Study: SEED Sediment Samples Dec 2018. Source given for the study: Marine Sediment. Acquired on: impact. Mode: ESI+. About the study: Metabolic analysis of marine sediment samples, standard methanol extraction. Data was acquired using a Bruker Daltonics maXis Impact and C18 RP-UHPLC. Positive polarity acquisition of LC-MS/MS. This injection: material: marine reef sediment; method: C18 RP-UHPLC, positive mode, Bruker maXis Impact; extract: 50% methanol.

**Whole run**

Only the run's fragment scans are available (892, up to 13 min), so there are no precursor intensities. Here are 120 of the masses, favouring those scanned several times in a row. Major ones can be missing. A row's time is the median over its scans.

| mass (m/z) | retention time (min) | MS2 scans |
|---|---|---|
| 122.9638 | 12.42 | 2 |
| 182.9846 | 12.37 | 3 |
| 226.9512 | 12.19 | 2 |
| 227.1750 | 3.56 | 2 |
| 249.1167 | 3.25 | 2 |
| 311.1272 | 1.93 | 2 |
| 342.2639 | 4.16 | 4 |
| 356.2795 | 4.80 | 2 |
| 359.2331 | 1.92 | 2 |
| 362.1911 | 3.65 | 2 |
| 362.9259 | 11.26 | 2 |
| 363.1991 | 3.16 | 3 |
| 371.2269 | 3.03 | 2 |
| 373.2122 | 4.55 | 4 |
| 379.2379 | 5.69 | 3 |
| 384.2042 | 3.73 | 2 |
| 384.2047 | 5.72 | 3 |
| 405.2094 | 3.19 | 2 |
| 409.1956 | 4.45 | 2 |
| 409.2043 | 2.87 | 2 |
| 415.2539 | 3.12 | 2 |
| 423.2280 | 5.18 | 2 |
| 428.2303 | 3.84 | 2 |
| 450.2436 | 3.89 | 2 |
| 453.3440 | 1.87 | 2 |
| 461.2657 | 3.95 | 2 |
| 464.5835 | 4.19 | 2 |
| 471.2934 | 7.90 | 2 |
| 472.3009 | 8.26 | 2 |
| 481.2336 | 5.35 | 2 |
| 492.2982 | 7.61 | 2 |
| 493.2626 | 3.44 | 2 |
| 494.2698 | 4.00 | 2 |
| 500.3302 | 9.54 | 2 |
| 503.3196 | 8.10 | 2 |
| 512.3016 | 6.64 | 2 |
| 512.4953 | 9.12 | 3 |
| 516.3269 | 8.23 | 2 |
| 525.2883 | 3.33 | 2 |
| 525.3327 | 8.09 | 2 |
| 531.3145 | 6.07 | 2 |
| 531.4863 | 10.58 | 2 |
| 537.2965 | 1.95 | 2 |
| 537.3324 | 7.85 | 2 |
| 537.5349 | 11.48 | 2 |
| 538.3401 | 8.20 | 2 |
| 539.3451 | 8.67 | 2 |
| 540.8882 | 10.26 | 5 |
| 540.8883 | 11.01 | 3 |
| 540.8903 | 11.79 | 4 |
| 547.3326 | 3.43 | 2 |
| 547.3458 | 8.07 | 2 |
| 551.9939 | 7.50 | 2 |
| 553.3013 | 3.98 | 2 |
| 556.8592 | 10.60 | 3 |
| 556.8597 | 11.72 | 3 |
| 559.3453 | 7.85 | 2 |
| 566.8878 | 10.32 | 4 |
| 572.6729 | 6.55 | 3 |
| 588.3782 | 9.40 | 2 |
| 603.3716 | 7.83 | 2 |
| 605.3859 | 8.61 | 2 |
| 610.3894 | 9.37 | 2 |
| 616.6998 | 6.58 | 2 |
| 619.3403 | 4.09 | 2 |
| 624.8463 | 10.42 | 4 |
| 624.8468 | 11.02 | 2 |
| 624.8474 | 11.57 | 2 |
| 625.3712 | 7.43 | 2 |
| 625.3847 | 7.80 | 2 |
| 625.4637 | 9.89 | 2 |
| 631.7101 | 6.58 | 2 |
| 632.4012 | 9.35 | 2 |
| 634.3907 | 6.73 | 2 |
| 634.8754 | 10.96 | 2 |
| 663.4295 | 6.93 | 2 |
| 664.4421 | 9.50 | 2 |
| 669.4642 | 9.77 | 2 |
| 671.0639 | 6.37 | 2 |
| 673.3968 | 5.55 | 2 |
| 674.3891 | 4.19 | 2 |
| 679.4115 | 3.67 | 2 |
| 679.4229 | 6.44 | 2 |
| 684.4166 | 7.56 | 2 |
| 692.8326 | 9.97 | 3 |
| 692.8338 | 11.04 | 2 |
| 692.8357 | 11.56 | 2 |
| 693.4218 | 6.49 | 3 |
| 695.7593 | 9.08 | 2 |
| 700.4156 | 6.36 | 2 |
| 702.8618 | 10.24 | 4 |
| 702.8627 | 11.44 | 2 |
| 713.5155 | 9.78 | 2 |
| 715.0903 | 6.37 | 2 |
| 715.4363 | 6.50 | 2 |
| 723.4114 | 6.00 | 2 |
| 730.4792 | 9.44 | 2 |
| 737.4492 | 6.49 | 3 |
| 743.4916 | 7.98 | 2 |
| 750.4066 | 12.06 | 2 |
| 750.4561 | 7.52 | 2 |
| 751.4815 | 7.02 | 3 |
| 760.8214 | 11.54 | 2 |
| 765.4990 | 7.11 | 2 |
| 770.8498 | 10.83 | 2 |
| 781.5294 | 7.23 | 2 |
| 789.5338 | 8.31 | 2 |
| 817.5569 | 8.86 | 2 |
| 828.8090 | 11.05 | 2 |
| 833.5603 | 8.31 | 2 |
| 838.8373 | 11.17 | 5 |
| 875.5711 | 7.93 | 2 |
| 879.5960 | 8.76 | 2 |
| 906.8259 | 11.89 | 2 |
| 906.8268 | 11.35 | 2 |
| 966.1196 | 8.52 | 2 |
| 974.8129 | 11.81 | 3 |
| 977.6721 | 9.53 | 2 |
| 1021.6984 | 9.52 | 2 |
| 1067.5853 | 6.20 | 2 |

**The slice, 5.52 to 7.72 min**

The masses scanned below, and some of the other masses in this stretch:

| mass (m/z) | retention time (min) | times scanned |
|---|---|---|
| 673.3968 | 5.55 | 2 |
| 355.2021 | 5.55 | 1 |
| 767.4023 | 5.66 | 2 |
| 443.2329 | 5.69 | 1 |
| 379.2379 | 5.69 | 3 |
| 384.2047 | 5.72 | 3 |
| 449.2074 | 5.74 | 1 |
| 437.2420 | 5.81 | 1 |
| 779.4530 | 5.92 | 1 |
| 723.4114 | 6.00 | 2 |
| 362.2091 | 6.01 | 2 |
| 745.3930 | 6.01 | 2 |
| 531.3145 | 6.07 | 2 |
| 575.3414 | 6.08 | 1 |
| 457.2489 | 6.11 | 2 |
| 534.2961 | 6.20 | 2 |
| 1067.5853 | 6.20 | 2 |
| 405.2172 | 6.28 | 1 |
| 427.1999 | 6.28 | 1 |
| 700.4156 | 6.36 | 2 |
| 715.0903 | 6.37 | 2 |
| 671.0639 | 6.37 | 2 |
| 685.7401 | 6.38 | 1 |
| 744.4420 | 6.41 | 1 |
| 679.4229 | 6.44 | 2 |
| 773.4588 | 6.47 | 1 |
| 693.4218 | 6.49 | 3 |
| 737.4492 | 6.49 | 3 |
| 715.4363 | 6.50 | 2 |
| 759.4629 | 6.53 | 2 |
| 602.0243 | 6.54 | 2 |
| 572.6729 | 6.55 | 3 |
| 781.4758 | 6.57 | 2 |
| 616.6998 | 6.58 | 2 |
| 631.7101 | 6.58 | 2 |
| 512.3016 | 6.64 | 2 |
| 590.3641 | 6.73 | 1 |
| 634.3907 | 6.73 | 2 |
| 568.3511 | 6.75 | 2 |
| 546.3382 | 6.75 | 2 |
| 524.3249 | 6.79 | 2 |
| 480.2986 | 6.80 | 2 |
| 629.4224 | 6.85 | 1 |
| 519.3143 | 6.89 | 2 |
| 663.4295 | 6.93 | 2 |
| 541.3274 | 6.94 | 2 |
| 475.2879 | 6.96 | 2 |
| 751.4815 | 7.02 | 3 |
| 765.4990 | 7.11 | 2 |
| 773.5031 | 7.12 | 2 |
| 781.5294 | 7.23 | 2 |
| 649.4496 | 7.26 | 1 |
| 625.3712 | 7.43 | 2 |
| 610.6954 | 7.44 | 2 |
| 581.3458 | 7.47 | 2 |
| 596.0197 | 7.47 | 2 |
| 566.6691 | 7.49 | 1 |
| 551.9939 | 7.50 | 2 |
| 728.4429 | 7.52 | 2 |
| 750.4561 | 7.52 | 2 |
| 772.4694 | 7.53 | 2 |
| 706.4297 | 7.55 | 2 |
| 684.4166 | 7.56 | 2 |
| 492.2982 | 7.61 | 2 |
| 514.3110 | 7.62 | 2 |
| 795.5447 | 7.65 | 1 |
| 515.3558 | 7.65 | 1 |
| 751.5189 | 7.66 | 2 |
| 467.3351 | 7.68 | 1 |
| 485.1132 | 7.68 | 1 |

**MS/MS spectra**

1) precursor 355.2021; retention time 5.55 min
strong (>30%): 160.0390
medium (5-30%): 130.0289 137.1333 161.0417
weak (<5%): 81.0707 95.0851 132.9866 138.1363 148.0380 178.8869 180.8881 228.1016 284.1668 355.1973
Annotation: Best ion formula, uncertain: C21H27N2O3+. This scan alone may not settle the call.
Peak assignments: 355.1973 = C21H27N2O3+ precursor | 160.0390 = C9H6NO2+ | 137.1333 = C10H17+ | 95.0851 = C7H11+ | 81.0707 = C6H9+

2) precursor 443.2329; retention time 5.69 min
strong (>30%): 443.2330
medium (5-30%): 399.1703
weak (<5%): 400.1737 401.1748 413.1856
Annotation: Composition C28H31N2O3+; not identified further. Likely class: Benzopyrans.
Peak assignments: 443.2330 = C28H31N2O3+ precursor | 413.1856 = C26H25N2O3+ (loss of C2H6) | 399.1703 = C25H23N2O3+ (loss of C3H8)

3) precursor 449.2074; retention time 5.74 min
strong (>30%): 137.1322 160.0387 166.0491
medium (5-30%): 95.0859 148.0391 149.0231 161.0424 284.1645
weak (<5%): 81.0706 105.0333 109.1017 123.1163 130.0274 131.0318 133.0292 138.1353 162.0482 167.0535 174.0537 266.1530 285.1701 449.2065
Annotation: C26H29N2O5+; most likely C26H28N2O5 as [M+H]+. No structure assigned.
Peak assignments: 449.2065 = C26H29N2O5+ precursor | 284.1645 = C18H22NO2+ | 166.0491 = C8H8NO3+ | 160.0387 = C9H6NO2+ | 149.0231 = C8H5O3+ | 148.0391 = C8H6NO2+ | 137.1322 = C10H17+ | 95.0859 = C7H11+

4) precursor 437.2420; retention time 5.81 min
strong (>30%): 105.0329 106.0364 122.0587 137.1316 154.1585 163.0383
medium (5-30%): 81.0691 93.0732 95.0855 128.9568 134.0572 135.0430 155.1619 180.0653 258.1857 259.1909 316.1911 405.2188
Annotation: Best ion formula, uncertain: C26H33N2O4+.
Peak assignments: 316.1911 = C19H26NO3+ | 259.1909 = C14H27O4+ | 258.1857 = C17H24NO+ | 180.0653 = C9H10NO3+ | 163.0383 = C9H7O3+ | 154.1585 = C10H20N+ | 137.1316 = C10H17+ | 135.0430 = C8H7O2+ | 105.0329 = C7H5O+ | 95.0855 = C7H11+ | 81.0691 = C6H9+

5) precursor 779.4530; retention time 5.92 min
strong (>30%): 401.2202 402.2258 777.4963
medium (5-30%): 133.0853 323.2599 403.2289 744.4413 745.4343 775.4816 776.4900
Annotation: C48H60N4NaO4+; most likely C24H30N2O2 as [2M+Na]+. No structure assigned. Another ion of the same compound would help confirm this.
Peak assignments: 401.2202 = C24H30N2NaO2+ | 323.2599 = C23H33N+•

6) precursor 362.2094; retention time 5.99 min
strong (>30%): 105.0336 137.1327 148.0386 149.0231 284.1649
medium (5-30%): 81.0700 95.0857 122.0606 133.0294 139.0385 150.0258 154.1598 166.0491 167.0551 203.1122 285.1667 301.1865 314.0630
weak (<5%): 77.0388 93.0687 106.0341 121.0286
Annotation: Low-mass fragments fit 139.0385 C7H7O3+, 137.1327 C10H17+, 95.0857 C7H11+, 81.0700 C6H9+.

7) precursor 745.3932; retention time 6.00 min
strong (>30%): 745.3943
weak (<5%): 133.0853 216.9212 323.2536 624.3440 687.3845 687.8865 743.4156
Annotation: Best ion formula, uncertain: C43H54N4NaO6+. Another ion of the same compound would help confirm this.

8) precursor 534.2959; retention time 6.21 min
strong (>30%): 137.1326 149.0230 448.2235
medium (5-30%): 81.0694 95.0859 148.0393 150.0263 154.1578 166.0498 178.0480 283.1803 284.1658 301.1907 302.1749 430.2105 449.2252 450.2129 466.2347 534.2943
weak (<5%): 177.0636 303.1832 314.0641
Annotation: Low-mass fragments fit 137.1326 C10H17+, 95.0859 C7H11+, 81.0694 C6H9+. Candidate ion formulas, none certain: C31H40N3O5+ 0.20.

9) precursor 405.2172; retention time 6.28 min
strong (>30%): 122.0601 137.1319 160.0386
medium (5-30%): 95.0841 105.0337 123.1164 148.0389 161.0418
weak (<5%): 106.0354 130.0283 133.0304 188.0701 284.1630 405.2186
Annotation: C25H29N2O3+; most likely C25H28N2O3 as [M+H]+. No structure assigned.
Peak assignments: 405.2186 = C25H29N2O3+ precursor | 160.0386 = C9H6NO2+ | 148.0389 = C8H6NO2+ | 137.1319 = C10H17+ | 123.1164 = C9H15+ | 122.0601 = C7H8NO+ | 105.0337 = C7H5O+

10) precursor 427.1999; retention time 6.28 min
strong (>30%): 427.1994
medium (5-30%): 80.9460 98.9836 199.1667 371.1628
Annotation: Comes out with scan 9, and the two masses fit one molecule, C25H28N2O3, as [M+H]+ there and [M+Na]+ here. That would make the ion C25H28N2NaO3+.
Peak assignments: 427.1994 = C25H28N2NaO3+ precursor | 371.1628 = C25H23O3+

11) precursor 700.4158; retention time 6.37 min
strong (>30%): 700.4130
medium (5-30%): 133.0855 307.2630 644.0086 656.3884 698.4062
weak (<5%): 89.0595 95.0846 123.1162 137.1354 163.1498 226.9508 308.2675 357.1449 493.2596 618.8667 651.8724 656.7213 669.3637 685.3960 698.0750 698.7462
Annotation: Low-mass fragments fit 133.0855 C6H13O3+, 123.1162 C9H15+, 89.0595 C4H9O2+. Commonly read as 133.0855 (polyethylene glycol unit), though other structures fit.

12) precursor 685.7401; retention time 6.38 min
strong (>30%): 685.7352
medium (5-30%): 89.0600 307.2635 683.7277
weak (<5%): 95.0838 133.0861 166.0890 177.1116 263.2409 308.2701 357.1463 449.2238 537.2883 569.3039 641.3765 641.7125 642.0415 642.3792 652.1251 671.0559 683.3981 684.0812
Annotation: Low-mass fragments fit 133.0861 C6H13O3+, 89.0600 C4H9O2+. Commonly read as 133.0861 (polyethylene glycol unit), 89.0600 (polyethylene glycol unit), though other structures fit.

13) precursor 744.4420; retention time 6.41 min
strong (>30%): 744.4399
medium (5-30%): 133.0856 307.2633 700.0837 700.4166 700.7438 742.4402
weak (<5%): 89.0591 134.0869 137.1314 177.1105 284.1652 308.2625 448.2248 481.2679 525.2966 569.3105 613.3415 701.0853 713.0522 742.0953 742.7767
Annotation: Low-mass fragments fit 133.0856 C6H13O3+, 89.0591 C4H9O2+. Commonly read as 133.0856 (polyethylene glycol unit), 89.0591 (polyethylene glycol unit), though other structures fit.

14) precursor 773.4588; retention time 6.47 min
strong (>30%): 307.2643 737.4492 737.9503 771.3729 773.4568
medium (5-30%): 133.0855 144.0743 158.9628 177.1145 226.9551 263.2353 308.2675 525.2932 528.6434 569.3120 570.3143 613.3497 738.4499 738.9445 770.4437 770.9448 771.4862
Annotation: Low-mass fragments fit 133.0855 C6H13O3+. Commonly read as 133.0855 (polyethylene glycol unit), though other structures fit.

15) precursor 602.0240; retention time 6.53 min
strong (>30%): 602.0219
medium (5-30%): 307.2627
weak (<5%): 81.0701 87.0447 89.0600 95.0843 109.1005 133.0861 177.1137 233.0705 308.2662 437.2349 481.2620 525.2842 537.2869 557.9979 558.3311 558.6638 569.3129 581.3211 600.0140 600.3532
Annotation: Low-mass fragments fit 133.0861 C6H13O3+, 109.1005 C8H13+, 89.0600 C4H9O2+, 81.0701 C6H9+. Commonly read as 133.0861 (polyethylene glycol unit), 89.0600 (polyethylene glycol unit), though other structures fit.

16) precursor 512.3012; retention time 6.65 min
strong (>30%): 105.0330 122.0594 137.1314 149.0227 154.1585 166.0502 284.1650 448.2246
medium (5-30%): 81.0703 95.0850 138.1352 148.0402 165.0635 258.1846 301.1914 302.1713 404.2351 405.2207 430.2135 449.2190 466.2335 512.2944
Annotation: Low-mass fragments fit 154.1585 C10H20N+, 95.0850 C7H11+, 81.0703 C6H9+.

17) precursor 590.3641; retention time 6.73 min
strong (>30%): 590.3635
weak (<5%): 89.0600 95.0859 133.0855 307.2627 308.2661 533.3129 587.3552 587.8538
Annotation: Low-mass fragments fit 133.0855 C6H13O3+, 95.0859 C7H11+, 89.0600 C4H9O2+. Commonly read as 133.0855 (polyethylene glycol unit), 89.0600 (polyethylene glycol unit), though other structures fit.

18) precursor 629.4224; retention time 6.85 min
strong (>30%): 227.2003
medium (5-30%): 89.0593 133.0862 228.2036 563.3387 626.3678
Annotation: Low-mass fragments fit 133.0862 C6H13O3+, 89.0593 C4H9O2+.

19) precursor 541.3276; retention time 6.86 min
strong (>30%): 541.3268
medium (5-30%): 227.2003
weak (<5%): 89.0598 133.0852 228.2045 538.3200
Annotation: Low-mass fragments fit 89.0598 C4H9O2+. Candidate ion formulas, none certain: C31H45N2O6+ 0.37.

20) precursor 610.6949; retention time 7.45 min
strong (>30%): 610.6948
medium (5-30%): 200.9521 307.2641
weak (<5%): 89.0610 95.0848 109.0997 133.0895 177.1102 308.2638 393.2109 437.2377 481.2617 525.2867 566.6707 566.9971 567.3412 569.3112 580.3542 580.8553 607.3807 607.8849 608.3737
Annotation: Low-mass fragments fit 95.0848 C7H11+.

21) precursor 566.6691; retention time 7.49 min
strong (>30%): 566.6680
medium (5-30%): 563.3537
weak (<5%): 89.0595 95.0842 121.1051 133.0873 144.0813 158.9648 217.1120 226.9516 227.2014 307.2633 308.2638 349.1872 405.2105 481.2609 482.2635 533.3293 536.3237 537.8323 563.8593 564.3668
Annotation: Likely inorganic or metal-containing ion. This scan alone may not settle the call.

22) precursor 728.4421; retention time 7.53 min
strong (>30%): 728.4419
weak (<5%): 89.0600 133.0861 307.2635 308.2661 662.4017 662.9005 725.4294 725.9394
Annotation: Low-mass fragments fit 133.0861 C6H13O3+, 89.0600 C4H9O2+. Commonly read as 133.0861 (polyethylene glycol unit), 89.0600 (polyethylene glycol unit), though other structures fit.

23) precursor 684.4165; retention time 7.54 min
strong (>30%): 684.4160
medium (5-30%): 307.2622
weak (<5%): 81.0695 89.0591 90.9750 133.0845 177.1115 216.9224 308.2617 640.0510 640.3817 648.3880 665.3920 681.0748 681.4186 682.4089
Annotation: Low-mass fragments fit 89.0591 C4H9O2+, 81.0695 C6H9+. Commonly read as 89.0591 (polyethylene glycol unit), though other structures fit.

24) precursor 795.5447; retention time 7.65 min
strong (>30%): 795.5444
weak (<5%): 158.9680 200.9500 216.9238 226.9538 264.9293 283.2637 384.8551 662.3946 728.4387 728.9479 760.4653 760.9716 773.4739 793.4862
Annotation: Best ion formula, uncertain: C39H80NaO14+. Another ion of the same compound would help confirm this.

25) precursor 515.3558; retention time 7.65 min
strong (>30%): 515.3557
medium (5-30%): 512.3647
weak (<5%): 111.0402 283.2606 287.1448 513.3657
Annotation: Best ion formula, uncertain: C26H52NaO8+.

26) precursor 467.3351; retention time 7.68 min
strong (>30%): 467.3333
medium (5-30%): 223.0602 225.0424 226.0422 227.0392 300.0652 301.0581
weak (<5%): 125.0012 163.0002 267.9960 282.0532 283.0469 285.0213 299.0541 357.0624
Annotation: Likely siloxane background ion. This scan alone may not settle the call.

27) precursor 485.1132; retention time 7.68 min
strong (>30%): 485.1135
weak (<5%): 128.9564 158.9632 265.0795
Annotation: Best ion formula, uncertain: C23H21F3N2NaO3S+. Another ion of the same compound would help confirm this.
Peak assignments: 485.1135 = C23H21F3N2NaO3S+ precursor | 158.9632 = C2HFN2NaO2S+

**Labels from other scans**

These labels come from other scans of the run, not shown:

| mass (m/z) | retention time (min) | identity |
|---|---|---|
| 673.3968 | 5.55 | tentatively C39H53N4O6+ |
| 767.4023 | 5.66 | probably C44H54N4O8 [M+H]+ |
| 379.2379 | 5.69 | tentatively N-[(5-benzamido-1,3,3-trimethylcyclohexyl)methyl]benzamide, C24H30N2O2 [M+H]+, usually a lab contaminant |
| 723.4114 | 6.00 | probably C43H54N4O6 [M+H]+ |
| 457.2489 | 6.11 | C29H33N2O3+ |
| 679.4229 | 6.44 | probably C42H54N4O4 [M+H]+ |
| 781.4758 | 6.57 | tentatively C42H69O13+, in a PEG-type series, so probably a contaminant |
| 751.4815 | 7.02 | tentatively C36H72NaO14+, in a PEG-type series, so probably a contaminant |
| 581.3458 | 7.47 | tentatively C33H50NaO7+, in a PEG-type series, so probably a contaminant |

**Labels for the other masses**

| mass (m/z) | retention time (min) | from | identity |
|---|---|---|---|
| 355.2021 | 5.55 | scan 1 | tentatively C21H27N2O3+ |
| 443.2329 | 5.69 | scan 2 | C28H31N2O3+ |
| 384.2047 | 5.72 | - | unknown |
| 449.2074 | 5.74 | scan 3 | probably C26H28N2O5 [M+H]+ |
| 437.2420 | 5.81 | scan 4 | tentatively C26H33N2O4+ |
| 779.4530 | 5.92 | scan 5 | probably C24H30N2O2 [2M+Na]+ |
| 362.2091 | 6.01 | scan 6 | unknown |
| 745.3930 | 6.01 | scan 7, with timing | probably [M+Na]+ of the molecule that gives 723.4114 (C43H54N4O6) |
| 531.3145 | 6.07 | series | likely an ethoxylated polymer, one of a series 44.026 Da apart in neutral mass |
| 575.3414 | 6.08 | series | likely an ethoxylated polymer, one of a series 44.026 Da apart in neutral mass |
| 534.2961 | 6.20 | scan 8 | unknown |
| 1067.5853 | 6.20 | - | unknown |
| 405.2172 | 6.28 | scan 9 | probably C25H28N2O3 [M+H]+ |
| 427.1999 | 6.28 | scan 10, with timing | probably [M+Na]+ of the molecule that gives 405.2172 (C25H28N2O3) |
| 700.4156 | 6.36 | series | likely an ethoxylated polymer, one of a series 44.026 Da apart in neutral mass |
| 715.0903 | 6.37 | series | likely an ethoxylated polymer, one of a series 44.026 Da apart in neutral mass |
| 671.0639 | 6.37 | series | likely an ethoxylated polymer, one of a series 44.026 Da apart in neutral mass |
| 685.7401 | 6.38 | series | likely an ethoxylated polymer, one of a series 44.026 Da apart in neutral mass |
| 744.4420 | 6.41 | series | likely an ethoxylated polymer, one of a series 44.026 Da apart in neutral mass |
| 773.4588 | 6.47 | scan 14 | unknown |
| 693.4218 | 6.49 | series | likely an ethoxylated polymer, one of a series 44.026 Da apart in neutral mass |
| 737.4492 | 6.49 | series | likely an ethoxylated polymer, one of a series 44.026 Da apart in neutral mass |
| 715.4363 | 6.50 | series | likely an ethoxylated polymer, one of a series 44.026 Da apart in neutral mass |
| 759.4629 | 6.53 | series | likely an ethoxylated polymer, one of a series 44.026 Da apart in neutral mass |
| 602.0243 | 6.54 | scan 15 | unknown |
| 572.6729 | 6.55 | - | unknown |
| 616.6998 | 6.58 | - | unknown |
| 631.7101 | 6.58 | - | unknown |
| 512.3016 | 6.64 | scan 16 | unknown |
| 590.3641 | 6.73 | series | likely an ethoxylated polymer, one of a series 44.026 Da apart in neutral mass |
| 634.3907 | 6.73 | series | likely an ethoxylated polymer, one of a series 44.026 Da apart in neutral mass |
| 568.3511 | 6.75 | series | likely an ethoxylated polymer, one of a series 44.026 Da apart in neutral mass |
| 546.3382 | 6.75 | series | likely an ethoxylated polymer, one of a series 44.026 Da apart in neutral mass |
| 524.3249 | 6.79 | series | likely an ethoxylated polymer, one of a series 44.026 Da apart in neutral mass |
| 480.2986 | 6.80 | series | likely an ethoxylated polymer, one of a series 44.026 Da apart in neutral mass |
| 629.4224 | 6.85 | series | likely an ethoxylated polymer, one of a series 44.026 Da apart in neutral mass |
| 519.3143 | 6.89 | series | likely an ethoxylated polymer, one of a series 44.026 Da apart in neutral mass |
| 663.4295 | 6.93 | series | likely an ethoxylated polymer, one of a series 44.026 Da apart in neutral mass |
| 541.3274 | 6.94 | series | likely an ethoxylated polymer, one of a series 44.026 Da apart in neutral mass |
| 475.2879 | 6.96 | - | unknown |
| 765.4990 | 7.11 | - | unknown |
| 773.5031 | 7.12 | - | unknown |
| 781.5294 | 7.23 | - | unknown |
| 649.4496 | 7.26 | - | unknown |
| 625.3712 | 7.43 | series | likely an ethoxylated polymer, one of a series 44.026 Da apart in neutral mass |
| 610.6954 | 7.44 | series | likely an ethoxylated polymer, one of a series 44.026 Da apart in neutral mass |
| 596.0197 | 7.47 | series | likely an ethoxylated polymer, one of a series 44.026 Da apart in neutral mass |
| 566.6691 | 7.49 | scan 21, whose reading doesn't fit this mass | likely an ethoxylated polymer, one of a series 44.026 Da apart in neutral mass |
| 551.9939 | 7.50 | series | likely an ethoxylated polymer, one of a series 44.026 Da apart in neutral mass |
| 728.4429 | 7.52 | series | likely an ethoxylated polymer, one of a series 44.026 Da apart in neutral mass |
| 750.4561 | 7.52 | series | likely an ethoxylated polymer, one of a series 44.026 Da apart in neutral mass |
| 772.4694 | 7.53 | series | likely an ethoxylated polymer, one of a series 44.026 Da apart in neutral mass |
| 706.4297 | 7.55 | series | likely an ethoxylated polymer, one of a series 44.026 Da apart in neutral mass |
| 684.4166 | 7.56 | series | likely an ethoxylated polymer, one of a series 44.026 Da apart in neutral mass |
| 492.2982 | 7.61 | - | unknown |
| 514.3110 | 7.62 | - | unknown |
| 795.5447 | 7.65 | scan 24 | tentatively C39H80NaO14+ |
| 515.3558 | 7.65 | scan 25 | tentatively C26H52NaO8+ |
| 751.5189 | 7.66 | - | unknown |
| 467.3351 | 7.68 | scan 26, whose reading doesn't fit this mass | unknown |
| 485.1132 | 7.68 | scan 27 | tentatively C23H21F3N2NaO3S+ |

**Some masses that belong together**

- At 6.00 min, 2 masses probably come from one molecule, C43H54N4O6: 723.4114 [M+H]+ and 745.3930 [M+Na]+.
- At 6.28 min, 2 masses probably come from one molecule, C25H28N2O3: 405.2172 [M+H]+ and 427.1999 [M+Na]+.